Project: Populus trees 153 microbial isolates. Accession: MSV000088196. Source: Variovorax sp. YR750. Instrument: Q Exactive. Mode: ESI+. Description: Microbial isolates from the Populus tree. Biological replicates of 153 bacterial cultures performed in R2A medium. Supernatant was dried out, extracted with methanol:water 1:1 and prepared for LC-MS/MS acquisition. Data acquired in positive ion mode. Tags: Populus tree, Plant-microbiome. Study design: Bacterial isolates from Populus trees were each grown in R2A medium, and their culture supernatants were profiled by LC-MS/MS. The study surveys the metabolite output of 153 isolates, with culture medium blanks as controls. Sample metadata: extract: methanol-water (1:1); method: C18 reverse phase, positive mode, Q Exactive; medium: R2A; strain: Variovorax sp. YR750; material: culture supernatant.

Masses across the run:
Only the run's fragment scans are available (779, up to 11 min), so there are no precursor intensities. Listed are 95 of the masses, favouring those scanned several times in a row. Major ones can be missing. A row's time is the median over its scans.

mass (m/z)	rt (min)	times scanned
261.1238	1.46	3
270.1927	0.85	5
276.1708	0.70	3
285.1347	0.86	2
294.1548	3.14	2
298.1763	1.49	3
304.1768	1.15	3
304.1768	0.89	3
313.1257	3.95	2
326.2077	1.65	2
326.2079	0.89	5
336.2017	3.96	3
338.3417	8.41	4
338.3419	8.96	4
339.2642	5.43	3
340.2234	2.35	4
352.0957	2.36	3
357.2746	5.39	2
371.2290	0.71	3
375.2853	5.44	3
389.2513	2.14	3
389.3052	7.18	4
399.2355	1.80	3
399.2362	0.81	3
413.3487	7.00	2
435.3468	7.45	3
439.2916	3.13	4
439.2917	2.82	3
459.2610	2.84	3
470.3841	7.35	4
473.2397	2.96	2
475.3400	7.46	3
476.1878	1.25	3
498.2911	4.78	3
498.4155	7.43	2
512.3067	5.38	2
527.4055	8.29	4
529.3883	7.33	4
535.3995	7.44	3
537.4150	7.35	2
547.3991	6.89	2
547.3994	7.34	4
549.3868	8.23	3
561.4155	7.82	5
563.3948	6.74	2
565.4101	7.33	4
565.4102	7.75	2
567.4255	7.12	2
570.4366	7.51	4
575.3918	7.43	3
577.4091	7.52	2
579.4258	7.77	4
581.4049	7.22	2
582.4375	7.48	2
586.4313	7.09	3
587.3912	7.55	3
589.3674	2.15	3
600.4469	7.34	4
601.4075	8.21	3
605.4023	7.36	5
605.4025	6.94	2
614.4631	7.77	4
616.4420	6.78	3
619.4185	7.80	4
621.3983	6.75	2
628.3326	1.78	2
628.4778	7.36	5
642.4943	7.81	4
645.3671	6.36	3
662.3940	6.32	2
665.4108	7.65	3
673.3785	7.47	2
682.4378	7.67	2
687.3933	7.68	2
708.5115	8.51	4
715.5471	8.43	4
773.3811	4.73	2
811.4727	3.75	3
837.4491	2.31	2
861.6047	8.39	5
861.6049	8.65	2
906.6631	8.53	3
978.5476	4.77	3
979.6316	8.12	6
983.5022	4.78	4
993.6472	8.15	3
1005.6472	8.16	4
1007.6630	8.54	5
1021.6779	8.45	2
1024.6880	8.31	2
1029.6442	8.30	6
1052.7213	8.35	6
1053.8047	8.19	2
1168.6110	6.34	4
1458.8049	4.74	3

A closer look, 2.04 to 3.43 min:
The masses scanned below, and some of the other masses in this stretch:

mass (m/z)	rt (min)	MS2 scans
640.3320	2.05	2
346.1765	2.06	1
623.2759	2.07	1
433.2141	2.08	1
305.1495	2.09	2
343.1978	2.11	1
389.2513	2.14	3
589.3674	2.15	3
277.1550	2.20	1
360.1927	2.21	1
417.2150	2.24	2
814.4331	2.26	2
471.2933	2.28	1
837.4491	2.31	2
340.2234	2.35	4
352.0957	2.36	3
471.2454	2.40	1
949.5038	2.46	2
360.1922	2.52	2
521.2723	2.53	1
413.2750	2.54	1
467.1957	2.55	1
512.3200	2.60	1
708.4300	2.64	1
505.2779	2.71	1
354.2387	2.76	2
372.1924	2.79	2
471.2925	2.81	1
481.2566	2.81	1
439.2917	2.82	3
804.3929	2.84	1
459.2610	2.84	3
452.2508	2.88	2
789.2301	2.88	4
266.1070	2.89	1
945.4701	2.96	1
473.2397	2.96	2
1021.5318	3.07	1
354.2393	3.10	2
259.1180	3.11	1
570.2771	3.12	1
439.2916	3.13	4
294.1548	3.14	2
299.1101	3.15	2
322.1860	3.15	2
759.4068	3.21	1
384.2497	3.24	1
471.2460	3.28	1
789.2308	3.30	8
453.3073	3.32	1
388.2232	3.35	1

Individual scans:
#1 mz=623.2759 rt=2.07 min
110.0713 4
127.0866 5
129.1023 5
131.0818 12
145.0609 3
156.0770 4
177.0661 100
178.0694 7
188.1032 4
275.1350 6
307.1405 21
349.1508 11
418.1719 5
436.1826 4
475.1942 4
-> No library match. No formula scored well. By mass alone: 131.0818 C5H11N2O2+, 129.1023 C6H13N2O+.

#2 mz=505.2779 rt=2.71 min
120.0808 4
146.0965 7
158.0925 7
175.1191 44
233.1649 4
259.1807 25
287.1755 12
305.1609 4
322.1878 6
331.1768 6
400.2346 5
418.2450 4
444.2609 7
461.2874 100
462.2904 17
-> C24H37N6O6+; most likely C24H36N6O6 as [M+H]+. No structure assigned. Confidence 0.88.
Fragment ions: 146.0965 = C10H12N+; 158.0925 = C6H12N3O2+; 175.1191 = C6H15N4O2+; 233.1649 = C14H21N2O+; 259.1807 = C16H23N2O+; 287.1755 = C17H23N2O2+; 322.1878 = C15H24N5O3+; 331.1768 = C17H23N4O3+; 400.2346 = C21H30N5O3+; 418.2450 = C21H32N5O4+ loss of C3H5NO2; 444.2609 = C23H34N5O4+ loss of CH3NO2; 461.2874 = C23H37N6O4+ loss of CO2

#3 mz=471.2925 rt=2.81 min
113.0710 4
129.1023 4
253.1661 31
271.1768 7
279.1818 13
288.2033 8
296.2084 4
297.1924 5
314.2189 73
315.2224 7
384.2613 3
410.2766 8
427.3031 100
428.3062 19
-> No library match. No formula scored well. Neutral losses: CO2 to 427.3031.

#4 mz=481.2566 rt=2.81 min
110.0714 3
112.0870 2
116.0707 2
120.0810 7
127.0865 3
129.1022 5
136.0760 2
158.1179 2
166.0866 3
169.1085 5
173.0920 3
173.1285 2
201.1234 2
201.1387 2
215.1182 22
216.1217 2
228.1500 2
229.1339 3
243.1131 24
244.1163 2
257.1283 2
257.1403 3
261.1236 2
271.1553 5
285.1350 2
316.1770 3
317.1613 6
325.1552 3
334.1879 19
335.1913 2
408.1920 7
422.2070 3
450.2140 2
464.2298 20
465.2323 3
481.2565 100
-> Tentative composition C25H33N6O4+. Confidence 0.76.
Fragment ions: 110.0714 = C5H8N3+; 112.0870 = C5H10N3+; 116.0707 = C5H10NO2+; 120.0810 = C8H10N+; 127.0865 = C6H11N2O+; 129.1022 = C6H13N2O+; 136.0760 = C8H10NO+; 158.1179 = C8H16NO2+; 166.0866 = C9H12NO2+; 169.1085 = C7H13N4O+; 173.0920 = C7H13N2O3+; 173.1285 = C8H17N2O2+; 201.1234 = C9H17N2O3+; 201.1387 = C13H17N2+; 215.1182 = C13H15N2O+; 228.1500 = C14H18N3+; 229.1339 = C14H17N2O+; 243.1131 = C14H15N2O2+; 257.1283 = C15H17N2O2+; 257.1403 = C14H17N4O+; 261.1236 = C14H17N2O3+; 271.1553 = C15H19N4O+; 285.1350 = C15H17N4O2+; 316.1770 = C16H22N5O2+; 317.1613 = C16H21N4O3+; 325.1552 = C19H21N2O3+; 334.1879 = C16H24N5O3+; 408.1920 = C23H26N3O4+ loss of C2H7N3; 422.2070 = C24H28N3O4+ loss of CH5N3; 450.2140 = C24H28N5O4+ loss of CH5N; 464.2298 = C25H30N5O4+ loss of NH3; 481.2565 = C25H33N6O4+ precursor

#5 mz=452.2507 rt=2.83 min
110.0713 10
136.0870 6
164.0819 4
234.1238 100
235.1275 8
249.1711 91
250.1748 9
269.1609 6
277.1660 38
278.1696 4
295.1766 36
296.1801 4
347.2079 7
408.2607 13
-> Tentative composition C21H34N5O6+. Confidence 0.60.
Fragment ions: 110.0713 = C5H8N3+; 136.0870 = C7H10N3+; 164.0819 = C8H10N3O+; 234.1238 = C12H16N3O2+; 249.1711 = C13H21N4O+; 269.1609 = C12H21N4O3+; 277.1660 = C14H21N4O2+; 295.1766 = C14H23N4O3+; 347.2079 = C18H27N4O3+; 408.2607 = C20H34N5O4+ loss of CO2

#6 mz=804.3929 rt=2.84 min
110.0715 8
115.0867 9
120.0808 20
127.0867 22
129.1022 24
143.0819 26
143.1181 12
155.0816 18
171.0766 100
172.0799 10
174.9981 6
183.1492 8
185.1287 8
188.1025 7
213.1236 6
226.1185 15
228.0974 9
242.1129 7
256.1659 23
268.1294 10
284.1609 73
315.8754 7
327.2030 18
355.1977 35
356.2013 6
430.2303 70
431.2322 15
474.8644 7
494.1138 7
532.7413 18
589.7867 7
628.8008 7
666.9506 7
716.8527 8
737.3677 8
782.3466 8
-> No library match. No formula scored well. By mass alone: 171.0766 C7H11N2O3+, 155.0816 C7H11N2O2+, 143.1181 C7H15N2O+, 143.0819 C6H11N2O2+, 129.1022 C6H13N2O+, 127.0867 C6H11N2O+, 120.0808 C8H10N+, 115.0867 C5H11N2O+, 110.0715 C5H8N3+.

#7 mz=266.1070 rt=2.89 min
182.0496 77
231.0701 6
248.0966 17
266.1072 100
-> [M+H]+ of C11H15N5OS, probably CSc1nc(NCC=C(C)CO)c2[nH]cnc2n1. Confidence 0.80.
Possible structures for C11H15N5OS [M+H]+ (probability): CSc1nc(NCC=C(C)CO)c2[nH]cnc2n1 (0.80); other (0.20)
Fragment ions: 182.0496 = C6H8N5S+ (piece *Nc1nc(SC)nc2nc[nH]c12); 231.0701 = C11H11N4S+ loss of H2O + NH3; 248.0966 = C11H14N5S+ loss of H2O; 266.1072 = C11H16N5OS+ precursor

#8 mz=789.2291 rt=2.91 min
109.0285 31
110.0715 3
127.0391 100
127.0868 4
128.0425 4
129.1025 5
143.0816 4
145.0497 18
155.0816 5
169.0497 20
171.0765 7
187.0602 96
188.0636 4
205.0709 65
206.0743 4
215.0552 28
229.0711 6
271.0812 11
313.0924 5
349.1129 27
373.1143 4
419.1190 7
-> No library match. No formula scored well. By mass alone: 171.0765 C7H11N2O3+, 169.0497 C8H9O4+, 145.0497 C6H9O4+, 129.1025 C6H13N2O+, 127.0391 C6H7O3+, 109.0285 C6H5O2+.

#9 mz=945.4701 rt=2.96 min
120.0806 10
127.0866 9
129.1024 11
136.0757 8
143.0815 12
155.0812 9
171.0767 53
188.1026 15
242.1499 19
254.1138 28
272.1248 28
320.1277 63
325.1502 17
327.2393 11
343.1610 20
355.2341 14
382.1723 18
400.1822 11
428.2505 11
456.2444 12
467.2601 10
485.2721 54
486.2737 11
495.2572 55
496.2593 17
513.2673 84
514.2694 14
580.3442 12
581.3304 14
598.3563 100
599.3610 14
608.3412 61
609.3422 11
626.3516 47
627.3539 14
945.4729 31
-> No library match. No formula scored well. By mass alone: 171.0767 C7H11N2O3+, 143.0815 C6H11N2O2+, 136.0757 C8H10NO+, 129.1024 C6H13N2O+, 127.0866 C6H11N2O+, 120.0806 C8H10N+.

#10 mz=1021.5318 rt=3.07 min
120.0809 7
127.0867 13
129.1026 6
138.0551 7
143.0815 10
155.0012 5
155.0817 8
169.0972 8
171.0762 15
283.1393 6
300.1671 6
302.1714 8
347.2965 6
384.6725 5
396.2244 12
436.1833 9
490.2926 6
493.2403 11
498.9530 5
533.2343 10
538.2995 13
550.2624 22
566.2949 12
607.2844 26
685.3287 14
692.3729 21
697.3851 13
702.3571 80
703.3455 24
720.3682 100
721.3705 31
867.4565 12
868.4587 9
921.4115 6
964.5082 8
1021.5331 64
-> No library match. No formula scored well. By mass alone: 171.0762 C7H11N2O3+, 169.0972 C8H13N2O2+, 155.0817 C7H11N2O2+, 143.0815 C6H11N2O2+, 138.0551 C7H8NO2+, 129.1026 C6H13N2O+, 127.0867 C6H11N2O+, 120.0809 C8H10N+.

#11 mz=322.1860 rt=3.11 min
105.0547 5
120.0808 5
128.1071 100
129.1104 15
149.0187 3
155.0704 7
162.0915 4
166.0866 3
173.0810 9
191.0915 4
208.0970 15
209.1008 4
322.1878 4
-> C17H25N2O4+; most likely C17H24N2O4 as [M+H]+. No structure assigned. The selected precursor is its M+1 isotope peak. Confidence 0.72.

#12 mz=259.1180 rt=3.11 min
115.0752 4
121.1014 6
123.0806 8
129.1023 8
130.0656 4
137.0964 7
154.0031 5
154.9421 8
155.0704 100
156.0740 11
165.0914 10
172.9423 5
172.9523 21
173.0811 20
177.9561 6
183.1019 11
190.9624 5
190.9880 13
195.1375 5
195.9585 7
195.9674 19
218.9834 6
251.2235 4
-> Tentative composition C12H19O6+. Confidence 0.55.
Possible structures for C12H18O6 [M+H]+ (probability): CC(=O)C1(C)CC2(O)OC(C)(C(C)=O)OC2(C)O1 (0.30); other (0.70)
Fragment ions: 115.0752 = C6H11O2+; 121.1014 = C9H13+; 123.0806 = C8H11O+; 137.0964 = C9H13O+; 155.0704 = C8H11O3+; 165.0914 = C10H13O2+ loss of C2H6O4; 173.0811 = C8H13O4+ loss of C4H6O2; 183.1019 = C10H15O3+ loss of C2H4O3

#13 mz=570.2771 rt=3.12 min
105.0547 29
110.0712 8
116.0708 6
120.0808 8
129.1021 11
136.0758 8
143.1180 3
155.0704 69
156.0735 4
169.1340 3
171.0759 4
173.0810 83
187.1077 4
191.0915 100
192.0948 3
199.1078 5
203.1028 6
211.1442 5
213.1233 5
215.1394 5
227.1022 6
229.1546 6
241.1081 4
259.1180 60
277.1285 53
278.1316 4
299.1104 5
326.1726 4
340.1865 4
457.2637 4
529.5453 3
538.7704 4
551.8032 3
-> C24H44NO14+; most likely C12H20O7 as [2M+NH4]+. No structure assigned. This ion alone may not settle the call. Confidence 0.82.
Fragment ions: 105.0547 = C4H9O3+; 116.0708 = C5H10NO2+; 120.0808 = C8H10N+; 136.0758 = C8H10NO+; 155.0704 = C8H11O3+; 173.0810 = C8H13O4+; 191.0915 = C8H15O5+; 241.1081 = C12H17O5+; 259.1180 = C12H19O6+; 277.1285 = C12H21O7+

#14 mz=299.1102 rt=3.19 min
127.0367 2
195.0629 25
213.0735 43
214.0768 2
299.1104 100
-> [M+Na]+ of C12H20O7, probably 3R-[3R-(3R-Hydroxybutyryloxy)-butyryloxy)buteric acid, CC(O)CC(=O)OC(C)CC(=O)OC(C)CC(=O)O. Confidence 0.71.
Possible structures for C12H20O7 [M+Na]+ (probability): 3R-[3R-(3R-Hydroxybutyryloxy)-butyryloxy)buteric acid, CC(O)CC(=O)OC(C)CC(=O)OC(C)CC(=O)O (0.71); other (0.29)
Fragment ions: 127.0367 = C4H8NaO3+; 195.0629 = C8H12NaO4+; 213.0735 = C8H14NaO5+ loss of C4H6O2; 299.1104 = C12H20NaO7+ precursor

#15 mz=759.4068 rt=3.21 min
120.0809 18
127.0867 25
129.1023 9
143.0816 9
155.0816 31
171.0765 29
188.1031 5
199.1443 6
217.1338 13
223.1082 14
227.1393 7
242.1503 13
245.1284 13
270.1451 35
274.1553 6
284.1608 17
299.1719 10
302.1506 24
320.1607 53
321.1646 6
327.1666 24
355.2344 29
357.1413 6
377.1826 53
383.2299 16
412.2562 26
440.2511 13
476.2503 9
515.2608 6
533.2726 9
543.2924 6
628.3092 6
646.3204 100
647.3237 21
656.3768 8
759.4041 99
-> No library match. No formula scored well. By mass alone: 171.0765 C7H11N2O3+, 155.0816 C7H11N2O2+, 143.0816 C6H11N2O2+, 129.1023 C6H13N2O+, 127.0867 C6H11N2O+, 120.0809 C8H10N+.

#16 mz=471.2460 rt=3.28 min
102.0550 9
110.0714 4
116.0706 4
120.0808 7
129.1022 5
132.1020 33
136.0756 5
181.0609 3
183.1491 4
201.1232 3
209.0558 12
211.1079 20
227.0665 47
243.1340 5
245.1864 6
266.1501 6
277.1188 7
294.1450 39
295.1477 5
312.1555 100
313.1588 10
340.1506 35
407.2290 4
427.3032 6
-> Tentative composition C21H35N4O8+. Confidence 0.58.
Fragment ions: 102.0550 = C4H8NO2+; 116.0706 = C5H10NO2+; 120.0808 = C8H10N+; 129.1022 = C6H13N2O+; 132.1020 = C6H14NO2+; 136.0756 = C8H10NO+; 209.0558 = C9H9N2O4+; 211.1079 = C10H15N2O3+; 227.0665 = C9H11N2O5+; 243.1340 = C11H19N2O4+; 245.1864 = C12H25N2O3+; 266.1501 = C13H20N3O3+; 277.1188 = C14H17N2O4+; 294.1450 = C14H20N3O4+; 312.1555 = C14H22N3O5+; 340.1506 = C15H22N3O6+

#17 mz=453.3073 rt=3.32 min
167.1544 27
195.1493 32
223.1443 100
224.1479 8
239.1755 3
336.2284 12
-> C23H41N4O5+; most likely C23H40N4O5 as [M+H]+. No structure assigned. Confidence 0.73.
Fragment ions: 167.1544 = C10H19N2+; 195.1493 = C11H19N2O+; 223.1443 = C12H19N2O2+; 336.2284 = C18H30N3O3+

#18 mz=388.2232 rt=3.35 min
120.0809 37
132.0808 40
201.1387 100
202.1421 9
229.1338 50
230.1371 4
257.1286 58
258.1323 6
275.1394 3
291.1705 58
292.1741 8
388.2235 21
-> C21H30N3O4+; most likely C21H29N3O4 as [M+H]+. No structure assigned. Confidence 0.87.
Fragment ions: 120.0809 = C8H10N+; 132.0808 = C9H10N+; 201.1387 = C13H17N2+; 229.1338 = C14H17N2O+; 257.1286 = C15H17N2O2+; 291.1705 = C16H23N2O3+ loss of C5H7NO; 388.2235 = C21H30N3O4+ precursor

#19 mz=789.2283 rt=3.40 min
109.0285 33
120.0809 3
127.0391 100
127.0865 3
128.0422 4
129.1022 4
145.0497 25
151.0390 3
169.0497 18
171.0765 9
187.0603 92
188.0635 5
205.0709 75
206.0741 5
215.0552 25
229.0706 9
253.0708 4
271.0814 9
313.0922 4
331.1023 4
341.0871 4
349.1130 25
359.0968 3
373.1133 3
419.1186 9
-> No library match. No formula scored well. By mass alone: 171.0765 C7H11N2O3+, 169.0497 C8H9O4+, 145.0497 C6H9O4+, 127.0391 C6H7O3+, 109.0285 C6H5O2+.

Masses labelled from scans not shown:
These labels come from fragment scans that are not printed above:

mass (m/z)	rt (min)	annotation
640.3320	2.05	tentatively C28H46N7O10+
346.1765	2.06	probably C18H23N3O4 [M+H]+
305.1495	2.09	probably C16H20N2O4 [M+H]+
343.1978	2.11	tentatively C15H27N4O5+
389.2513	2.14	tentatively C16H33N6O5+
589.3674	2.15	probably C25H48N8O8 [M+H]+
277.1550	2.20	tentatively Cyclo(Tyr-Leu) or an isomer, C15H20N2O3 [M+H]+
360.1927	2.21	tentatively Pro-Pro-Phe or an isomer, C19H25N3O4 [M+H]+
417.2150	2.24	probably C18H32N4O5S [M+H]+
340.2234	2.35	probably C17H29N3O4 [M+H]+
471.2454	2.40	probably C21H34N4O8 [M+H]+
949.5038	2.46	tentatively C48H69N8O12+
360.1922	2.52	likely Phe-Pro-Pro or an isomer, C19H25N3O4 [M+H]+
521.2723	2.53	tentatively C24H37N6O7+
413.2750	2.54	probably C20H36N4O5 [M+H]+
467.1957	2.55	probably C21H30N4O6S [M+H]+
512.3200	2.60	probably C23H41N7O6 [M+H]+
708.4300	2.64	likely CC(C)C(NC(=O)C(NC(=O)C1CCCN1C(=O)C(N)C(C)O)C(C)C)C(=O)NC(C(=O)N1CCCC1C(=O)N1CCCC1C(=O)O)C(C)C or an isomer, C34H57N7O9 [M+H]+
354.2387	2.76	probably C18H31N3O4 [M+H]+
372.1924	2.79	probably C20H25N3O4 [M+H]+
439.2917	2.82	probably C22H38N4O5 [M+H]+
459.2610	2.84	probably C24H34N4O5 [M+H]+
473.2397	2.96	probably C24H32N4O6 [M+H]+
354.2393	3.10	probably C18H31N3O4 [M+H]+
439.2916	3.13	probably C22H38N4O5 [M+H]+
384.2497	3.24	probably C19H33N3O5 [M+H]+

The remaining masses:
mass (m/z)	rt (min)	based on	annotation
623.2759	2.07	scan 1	no label
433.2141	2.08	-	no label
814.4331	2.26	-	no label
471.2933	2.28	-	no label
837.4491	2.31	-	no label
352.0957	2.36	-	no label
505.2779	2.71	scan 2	probably C24H36N6O6 [M+H]+
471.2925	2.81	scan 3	no label
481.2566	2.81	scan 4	tentatively C25H33N6O4+
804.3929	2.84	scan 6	no label
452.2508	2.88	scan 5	tentatively C21H34N5O6+
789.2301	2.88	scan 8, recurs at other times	no label (perhaps background, or a peak's tail)
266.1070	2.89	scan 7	likely CSc1nc(NCC=C(C)CO)c2[nH]cnc2n1, C11H15N5OS [M+H]+
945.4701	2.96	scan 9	no label
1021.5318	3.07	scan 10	no label
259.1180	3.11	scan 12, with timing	probably [M+H-H2O]+ of the molecule that gives 570.2771 (C12H20O7)
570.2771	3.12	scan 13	probably C12H20O7 [2M+NH4]+
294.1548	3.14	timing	probably [M+NH4]+ of the molecule that gives 299.1101 (C12H20O7)
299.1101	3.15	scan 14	likely 3R-[3R-(3R-Hydroxybutyryloxy)-butyryloxy)buteric acid, C12H20O7 [M+Na]+
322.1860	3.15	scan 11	perhaps an isotope peak of C17H25N2O4+
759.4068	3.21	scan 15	no label
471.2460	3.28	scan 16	tentatively C21H35N4O8+
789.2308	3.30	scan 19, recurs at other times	no label (perhaps background, or a peak's tail)
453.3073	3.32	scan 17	probably C23H40N4O5 [M+H]+
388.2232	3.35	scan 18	probably C21H29N3O4 [M+H]+

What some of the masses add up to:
- At 3.12 min, 2 masses probably come from one molecule, C12H20O7: 570.2771 [2M+NH4]+ and 259.1180 [M+H-H2O]+.
- At 3.15 min, 2 masses probably come from one molecule, likely 3R-[3R-(3R-Hydroxybutyryloxy)-butyryloxy)buteric acid (C12H20O7): 299.1101 [M+Na]+ and 294.1548 [M+NH4]+.